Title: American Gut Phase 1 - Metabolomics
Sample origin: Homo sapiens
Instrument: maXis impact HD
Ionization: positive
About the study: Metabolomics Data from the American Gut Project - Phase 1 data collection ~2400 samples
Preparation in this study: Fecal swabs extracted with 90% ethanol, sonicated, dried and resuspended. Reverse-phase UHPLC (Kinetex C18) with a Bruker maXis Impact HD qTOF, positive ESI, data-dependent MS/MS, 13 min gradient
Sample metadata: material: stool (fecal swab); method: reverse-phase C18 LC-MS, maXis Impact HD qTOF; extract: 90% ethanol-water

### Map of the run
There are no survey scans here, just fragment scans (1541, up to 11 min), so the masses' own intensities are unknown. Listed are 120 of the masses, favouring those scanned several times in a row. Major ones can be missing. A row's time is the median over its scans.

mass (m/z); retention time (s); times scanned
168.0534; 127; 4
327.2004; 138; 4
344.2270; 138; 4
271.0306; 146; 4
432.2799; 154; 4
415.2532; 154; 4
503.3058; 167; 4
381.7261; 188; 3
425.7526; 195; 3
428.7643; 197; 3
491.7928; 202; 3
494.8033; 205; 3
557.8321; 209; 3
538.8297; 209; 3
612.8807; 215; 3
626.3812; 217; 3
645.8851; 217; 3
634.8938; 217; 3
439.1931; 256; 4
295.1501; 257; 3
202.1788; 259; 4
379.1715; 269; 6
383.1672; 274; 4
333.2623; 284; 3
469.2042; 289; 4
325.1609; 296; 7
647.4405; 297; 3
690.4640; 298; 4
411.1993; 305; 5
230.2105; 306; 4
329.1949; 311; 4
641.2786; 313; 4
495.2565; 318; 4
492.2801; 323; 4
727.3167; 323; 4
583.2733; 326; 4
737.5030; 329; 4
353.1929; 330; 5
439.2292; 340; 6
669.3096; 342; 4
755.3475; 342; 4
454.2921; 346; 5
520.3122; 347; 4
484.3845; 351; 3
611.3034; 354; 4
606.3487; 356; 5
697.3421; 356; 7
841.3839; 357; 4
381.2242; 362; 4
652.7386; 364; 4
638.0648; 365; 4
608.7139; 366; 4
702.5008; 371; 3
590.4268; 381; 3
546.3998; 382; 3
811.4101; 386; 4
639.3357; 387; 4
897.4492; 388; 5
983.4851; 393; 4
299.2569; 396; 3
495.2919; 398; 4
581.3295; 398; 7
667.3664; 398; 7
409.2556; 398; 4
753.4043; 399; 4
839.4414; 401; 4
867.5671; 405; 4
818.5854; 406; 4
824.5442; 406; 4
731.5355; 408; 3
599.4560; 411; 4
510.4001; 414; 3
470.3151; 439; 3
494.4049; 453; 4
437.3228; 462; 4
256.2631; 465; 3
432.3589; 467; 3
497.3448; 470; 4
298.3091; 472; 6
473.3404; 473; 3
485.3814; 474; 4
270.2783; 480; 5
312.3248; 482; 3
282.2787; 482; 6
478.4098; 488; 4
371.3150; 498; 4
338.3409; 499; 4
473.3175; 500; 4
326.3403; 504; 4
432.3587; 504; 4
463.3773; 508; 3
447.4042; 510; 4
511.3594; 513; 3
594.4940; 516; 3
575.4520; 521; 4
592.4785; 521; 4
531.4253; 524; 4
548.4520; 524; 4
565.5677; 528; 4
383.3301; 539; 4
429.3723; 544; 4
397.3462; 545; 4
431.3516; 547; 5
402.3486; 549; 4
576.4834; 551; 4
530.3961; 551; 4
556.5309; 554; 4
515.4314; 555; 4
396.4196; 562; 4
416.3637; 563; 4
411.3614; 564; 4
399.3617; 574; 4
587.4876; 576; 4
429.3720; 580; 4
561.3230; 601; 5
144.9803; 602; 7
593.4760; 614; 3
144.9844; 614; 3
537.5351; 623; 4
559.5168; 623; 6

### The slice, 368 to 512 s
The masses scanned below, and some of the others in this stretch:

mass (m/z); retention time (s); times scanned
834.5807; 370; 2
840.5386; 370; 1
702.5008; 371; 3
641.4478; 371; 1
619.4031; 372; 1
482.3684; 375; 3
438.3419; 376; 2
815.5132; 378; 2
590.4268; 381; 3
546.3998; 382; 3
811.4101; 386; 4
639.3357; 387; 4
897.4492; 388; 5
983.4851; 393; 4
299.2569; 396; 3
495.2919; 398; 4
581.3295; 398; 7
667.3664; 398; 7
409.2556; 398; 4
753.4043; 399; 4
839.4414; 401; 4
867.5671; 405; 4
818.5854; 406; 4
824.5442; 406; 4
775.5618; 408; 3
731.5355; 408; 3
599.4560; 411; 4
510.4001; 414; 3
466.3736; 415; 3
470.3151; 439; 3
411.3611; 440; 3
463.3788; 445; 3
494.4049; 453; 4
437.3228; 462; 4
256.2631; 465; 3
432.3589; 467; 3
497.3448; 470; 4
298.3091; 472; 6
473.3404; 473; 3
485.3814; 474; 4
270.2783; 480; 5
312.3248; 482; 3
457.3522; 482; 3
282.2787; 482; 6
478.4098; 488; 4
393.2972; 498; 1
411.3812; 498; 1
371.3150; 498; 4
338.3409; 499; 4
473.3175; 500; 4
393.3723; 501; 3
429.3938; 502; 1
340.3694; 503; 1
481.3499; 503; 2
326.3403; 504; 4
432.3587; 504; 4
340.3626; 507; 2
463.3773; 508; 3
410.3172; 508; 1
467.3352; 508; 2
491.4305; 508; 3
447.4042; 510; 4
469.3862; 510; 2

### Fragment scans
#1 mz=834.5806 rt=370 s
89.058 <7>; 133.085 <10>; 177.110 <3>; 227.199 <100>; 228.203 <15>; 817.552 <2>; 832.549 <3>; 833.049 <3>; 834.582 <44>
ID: [M+NH4]+ of C40H80O16; probably CCCCCCCCCCCC(=O)OCCOCCOCCOCCOCCOCCOCCOCCOCCOCCOCCOCCOCCOCCO or a near isomer. Confidence 0.76.
Annotated peaks:
  133.085 = C6H13O3+
  227.199 = C14H27O2+
  834.582 = C40H84NO16+ precursor

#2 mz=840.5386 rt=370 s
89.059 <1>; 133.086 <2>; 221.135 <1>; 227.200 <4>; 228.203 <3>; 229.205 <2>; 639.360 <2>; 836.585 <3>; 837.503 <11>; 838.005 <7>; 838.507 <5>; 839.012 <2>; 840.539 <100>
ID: Low-mass fragments fit 133.086 C6H13O3+, 89.059 C4H9O2+. Possible markers: 133.086 (polyethylene glycol unit).

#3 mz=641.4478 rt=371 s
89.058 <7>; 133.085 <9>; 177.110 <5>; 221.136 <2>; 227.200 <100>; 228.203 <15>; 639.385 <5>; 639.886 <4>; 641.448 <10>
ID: [M+H]+ of C32H64O12; probably CCCCCCCCCCCC(=O)OCCOCCOCCOCCOCCOCCOCCOCCOCCOCCO or a near isomer. Confidence 0.78. Class: Fatty Acyls.
Annotated peaks:
  133.085 = C6H13O3+
  227.200 = C14H27O2+
  641.448 = C32H65O12+ precursor

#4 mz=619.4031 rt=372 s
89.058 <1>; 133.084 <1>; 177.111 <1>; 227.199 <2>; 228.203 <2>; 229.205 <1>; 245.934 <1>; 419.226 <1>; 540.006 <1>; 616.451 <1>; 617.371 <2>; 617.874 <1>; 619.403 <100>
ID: Tentative composition C30H60NaO11+.

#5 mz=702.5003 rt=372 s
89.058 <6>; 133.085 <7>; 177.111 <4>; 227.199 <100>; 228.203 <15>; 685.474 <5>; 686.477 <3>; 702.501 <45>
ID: [M+NH4]+ of C34H68O13; probably CCCCCCCCCCCC(=O)OCCOCCOCCOCCOCCOCCOCCOCCOCCOCCOCCO or a near isomer. Confidence 0.76.
Annotated peaks:
  133.085 = C6H13O3+
  227.199 = C14H27O2+
  685.474 = C34H69O13+ (NH3 lost)
  702.501 = C34H72NO13+ precursor

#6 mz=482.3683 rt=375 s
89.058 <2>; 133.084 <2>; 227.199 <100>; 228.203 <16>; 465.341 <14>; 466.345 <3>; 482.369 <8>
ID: [M+NH4]+ of C24H48O8; probably CCCCCCCCCCCC(=O)OCCOCCOCCOCCOCCOCCO or a near isomer. Confidence 0.77.
Annotated peaks:
  227.199 = C14H27O2+
  465.341 = C24H49O8+ (NH3 lost)
  482.369 = C24H52NO8+ precursor

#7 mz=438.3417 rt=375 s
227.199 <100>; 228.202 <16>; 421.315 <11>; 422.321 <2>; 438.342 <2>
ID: [M+NH4]+ of C22H44O7; probably CCCCCCCCCCCC(=O)OCCOCCOCCOCCOCCO or a near isomer. Confidence 0.75.
Annotated peaks:
  227.199 = C14H27O2+
  421.315 = C22H45O7+ (NH3 lost)
  438.342 = C22H48NO7+ precursor

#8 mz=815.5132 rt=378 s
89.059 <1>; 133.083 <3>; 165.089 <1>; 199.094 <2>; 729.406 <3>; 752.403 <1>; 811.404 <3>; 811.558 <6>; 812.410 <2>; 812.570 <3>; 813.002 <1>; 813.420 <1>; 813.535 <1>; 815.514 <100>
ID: Tentative composition C41H76NaO14+. Another ion of the same compound would help confirm this.

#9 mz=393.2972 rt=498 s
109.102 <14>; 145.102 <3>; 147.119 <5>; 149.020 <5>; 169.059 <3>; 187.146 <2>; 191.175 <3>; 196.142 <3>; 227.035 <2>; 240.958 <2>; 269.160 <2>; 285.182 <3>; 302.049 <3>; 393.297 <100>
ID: Tentative composition C24H41O4+. A better scan would help confirm this.

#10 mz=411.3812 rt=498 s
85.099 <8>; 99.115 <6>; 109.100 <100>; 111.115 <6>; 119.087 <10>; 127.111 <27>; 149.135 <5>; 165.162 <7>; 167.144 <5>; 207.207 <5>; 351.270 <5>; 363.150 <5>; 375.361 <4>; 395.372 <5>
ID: Likely formula C26H50O3 ([M+H]+, ion C26H51O3+). A better scan would help confirm this. Confidence 0.73.
Ranked candidates for C26H50O3 [M+H]+:
  4-(oxolan-2-yl)butan-2-yl octadecanoate, CCCCCCCCCCCCCCCCCC(=O)OC(C)CCC1CCCO1: 11%
  none of these: 89%
Annotated peaks:
  109.100 = C8H13+
  127.111 = C8H15O+
  167.144 = C11H19O+
  375.361 = C26H47O+ (2 H2O lost)

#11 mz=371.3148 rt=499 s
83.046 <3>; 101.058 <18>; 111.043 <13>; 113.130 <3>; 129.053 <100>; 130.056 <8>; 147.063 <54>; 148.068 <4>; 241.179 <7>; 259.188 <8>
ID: Ion formula C22H43O4+; adduct and structure open. A better scan would help confirm this. Much of the strong signal is not assigned to this ion.

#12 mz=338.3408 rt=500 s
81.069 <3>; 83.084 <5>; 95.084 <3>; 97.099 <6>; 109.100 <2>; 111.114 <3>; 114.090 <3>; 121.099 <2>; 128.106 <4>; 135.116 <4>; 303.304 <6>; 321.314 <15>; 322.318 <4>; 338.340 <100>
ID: Ion formula C22H44NO+; adduct and structure open. A better scan would help confirm this.

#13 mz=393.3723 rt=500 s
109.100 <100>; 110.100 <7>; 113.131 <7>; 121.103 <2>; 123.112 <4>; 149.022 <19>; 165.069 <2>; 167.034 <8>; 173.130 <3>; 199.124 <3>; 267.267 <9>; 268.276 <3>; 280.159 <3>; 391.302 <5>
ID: Elutes with scan 10, and the two masses fit one molecule, C26H50O3, as [M+H]+ there and [M+H-H2O]+ here. The ion is then C26H49O2+.

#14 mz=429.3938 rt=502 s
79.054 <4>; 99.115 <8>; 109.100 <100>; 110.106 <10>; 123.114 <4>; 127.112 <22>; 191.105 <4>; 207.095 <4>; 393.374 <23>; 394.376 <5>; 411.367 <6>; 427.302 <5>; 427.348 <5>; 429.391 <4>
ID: Ion formula C26H53O4+; adduct and structure open. A better scan would help confirm this. Confidence 0.91.
Annotated peaks:
  109.100 = C8H13+
  127.112 = C8H15O+
  393.374 = C26H49O2+ (2 H2O lost)
  429.391 = C26H53O4+ precursor

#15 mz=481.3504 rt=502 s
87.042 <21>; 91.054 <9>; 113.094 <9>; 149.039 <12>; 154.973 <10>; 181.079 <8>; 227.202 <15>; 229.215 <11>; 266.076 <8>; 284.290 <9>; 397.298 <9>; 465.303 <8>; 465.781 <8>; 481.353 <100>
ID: Low-mass fragments fit 91.054 C7H7+. Possible markers: 91.054 (benzyl or tropylium).

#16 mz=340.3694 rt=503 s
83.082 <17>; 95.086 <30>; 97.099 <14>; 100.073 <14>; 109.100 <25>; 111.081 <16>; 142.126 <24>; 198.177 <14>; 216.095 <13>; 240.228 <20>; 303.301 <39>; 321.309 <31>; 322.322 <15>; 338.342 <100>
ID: Low-mass fragments fit 95.086 C7H11+.

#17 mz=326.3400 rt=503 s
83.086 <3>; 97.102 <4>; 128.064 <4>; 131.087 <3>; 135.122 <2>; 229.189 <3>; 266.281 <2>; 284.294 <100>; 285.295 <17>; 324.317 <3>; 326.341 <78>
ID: Likely formula C21H43NO ([M+H]+, ion C21H44NO+). A better scan would help confirm this. Confidence 0.70.
Ranked candidates for C21H43NO [M+H]+:
  N-propyloctadecanamide, CCCCCCCCCCCCCCCCCC(=O)NCCC: 11%
  none of these: 89%
Annotated peaks:
  284.294 = C18H38NO+ (C3H6 lost)
  326.341 = C21H44NO+ precursor

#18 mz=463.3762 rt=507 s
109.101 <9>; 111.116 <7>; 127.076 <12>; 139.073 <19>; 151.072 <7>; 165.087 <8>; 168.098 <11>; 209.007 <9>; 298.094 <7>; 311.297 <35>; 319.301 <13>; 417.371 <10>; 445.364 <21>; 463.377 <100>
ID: Ion formula C29H51O4+; adduct and structure open. A better scan would help confirm this.

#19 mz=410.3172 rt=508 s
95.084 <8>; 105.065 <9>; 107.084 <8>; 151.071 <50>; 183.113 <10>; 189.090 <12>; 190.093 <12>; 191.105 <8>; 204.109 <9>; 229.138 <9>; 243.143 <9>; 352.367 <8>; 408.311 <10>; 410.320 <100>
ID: Low-mass fragments fit 105.065 C3H9N2O2+.

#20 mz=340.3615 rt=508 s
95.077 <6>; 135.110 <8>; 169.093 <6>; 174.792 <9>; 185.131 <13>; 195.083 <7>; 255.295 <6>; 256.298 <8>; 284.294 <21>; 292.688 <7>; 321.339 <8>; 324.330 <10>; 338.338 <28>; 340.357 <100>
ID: No confident match or formula.

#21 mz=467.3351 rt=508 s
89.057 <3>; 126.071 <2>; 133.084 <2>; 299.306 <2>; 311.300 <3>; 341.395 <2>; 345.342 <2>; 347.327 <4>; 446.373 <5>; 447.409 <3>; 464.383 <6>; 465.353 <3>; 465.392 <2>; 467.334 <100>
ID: Tentative composition C25H48NaO6+. Another ion of the same compound would help confirm this.

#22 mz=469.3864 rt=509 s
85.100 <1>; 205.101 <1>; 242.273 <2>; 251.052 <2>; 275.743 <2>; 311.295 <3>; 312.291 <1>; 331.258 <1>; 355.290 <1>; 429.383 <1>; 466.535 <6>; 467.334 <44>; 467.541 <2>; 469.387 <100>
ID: Tentative composition C26H54NaO5+. Another ion of the same compound would help confirm this.

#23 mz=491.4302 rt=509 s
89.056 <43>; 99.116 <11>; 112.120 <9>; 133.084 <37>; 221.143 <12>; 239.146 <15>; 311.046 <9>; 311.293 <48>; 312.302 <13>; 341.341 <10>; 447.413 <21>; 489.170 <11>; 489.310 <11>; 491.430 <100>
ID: Likely formula C28H58O6 ([M+H]+, ion C28H59O6+). Much of the strong signal is not assigned to this ion.

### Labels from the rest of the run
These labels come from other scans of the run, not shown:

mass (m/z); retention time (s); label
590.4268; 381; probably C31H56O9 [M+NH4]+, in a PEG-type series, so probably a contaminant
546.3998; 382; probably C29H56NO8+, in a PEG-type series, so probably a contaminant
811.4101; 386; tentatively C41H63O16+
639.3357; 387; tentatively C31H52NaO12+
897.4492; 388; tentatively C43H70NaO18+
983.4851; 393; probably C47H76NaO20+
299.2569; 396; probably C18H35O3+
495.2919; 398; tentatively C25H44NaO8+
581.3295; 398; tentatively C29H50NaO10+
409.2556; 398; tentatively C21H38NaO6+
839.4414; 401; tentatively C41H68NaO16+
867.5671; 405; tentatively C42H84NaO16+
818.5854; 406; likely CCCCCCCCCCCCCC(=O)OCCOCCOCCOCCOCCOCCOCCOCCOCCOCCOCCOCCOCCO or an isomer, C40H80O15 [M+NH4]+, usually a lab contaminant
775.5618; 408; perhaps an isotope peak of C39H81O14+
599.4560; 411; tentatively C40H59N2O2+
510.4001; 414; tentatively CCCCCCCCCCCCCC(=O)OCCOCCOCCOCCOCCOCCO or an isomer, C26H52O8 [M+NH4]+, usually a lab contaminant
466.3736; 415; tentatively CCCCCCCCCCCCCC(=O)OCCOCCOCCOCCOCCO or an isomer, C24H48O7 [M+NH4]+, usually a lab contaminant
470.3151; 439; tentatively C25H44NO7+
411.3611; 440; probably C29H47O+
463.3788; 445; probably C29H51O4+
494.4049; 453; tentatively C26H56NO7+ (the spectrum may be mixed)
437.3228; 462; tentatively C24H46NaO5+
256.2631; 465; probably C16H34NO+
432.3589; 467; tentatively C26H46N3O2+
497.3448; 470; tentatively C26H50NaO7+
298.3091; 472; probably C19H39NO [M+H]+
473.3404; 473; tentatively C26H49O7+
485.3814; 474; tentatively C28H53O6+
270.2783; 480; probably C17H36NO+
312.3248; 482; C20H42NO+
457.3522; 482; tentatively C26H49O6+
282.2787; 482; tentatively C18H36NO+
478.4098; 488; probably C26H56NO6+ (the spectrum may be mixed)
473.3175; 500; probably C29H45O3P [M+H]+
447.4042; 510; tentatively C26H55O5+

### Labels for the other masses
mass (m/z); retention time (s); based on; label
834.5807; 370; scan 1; likely CCCCCCCCCCCC(=O)OCCOCCOCCOCCOCCOCCOCCOCCOCCOCCOCCOCCOCCOCCO or an isomer, C40H80O16 [M+NH4]+, usually a lab contaminant
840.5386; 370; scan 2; unlabelled
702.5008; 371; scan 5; likely CCCCCCCCCCCC(=O)OCCOCCOCCOCCOCCOCCOCCOCCOCCOCCOCCO or an isomer, C34H68O13 [M+NH4]+, usually a lab contaminant
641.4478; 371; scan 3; likely CCCCCCCCCCCC(=O)OCCOCCOCCOCCOCCOCCOCCOCCOCCOCCO or an isomer, C32H64O12 [M+H]+, usually a lab contaminant
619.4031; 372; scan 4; tentatively C30H60NaO11+
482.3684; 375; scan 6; likely CCCCCCCCCCCC(=O)OCCOCCOCCOCCOCCOCCO or an isomer, C24H48O8 [M+NH4]+, usually a lab contaminant
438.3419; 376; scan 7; likely CCCCCCCCCCCC(=O)OCCOCCOCCOCCOCCO or an isomer, C22H44O7 [M+NH4]+, usually a lab contaminant
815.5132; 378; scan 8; tentatively C41H76NaO14+
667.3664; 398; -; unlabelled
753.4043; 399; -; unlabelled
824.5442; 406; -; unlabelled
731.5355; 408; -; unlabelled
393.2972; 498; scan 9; tentatively C24H41O4+
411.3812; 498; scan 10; probably C26H50O3 [M+H]+
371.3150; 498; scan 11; probably C22H43O4+ (the spectrum may be mixed)
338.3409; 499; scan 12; probably C22H44NO+
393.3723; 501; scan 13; tentatively C26H49O2+ (the spectrum may be mixed)
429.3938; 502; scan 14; probably C26H53O4+
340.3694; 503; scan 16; unlabelled
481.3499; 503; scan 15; unlabelled
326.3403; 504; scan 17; probably C21H43NO [M+H]+
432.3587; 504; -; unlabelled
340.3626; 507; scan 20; unlabelled
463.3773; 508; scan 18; probably C29H51O4+
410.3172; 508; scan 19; unlabelled
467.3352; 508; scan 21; tentatively C25H48NaO6+
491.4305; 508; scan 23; probably C28H58O6 [M+H]+ (the spectrum may be mixed)
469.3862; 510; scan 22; tentatively C26H54NaO5+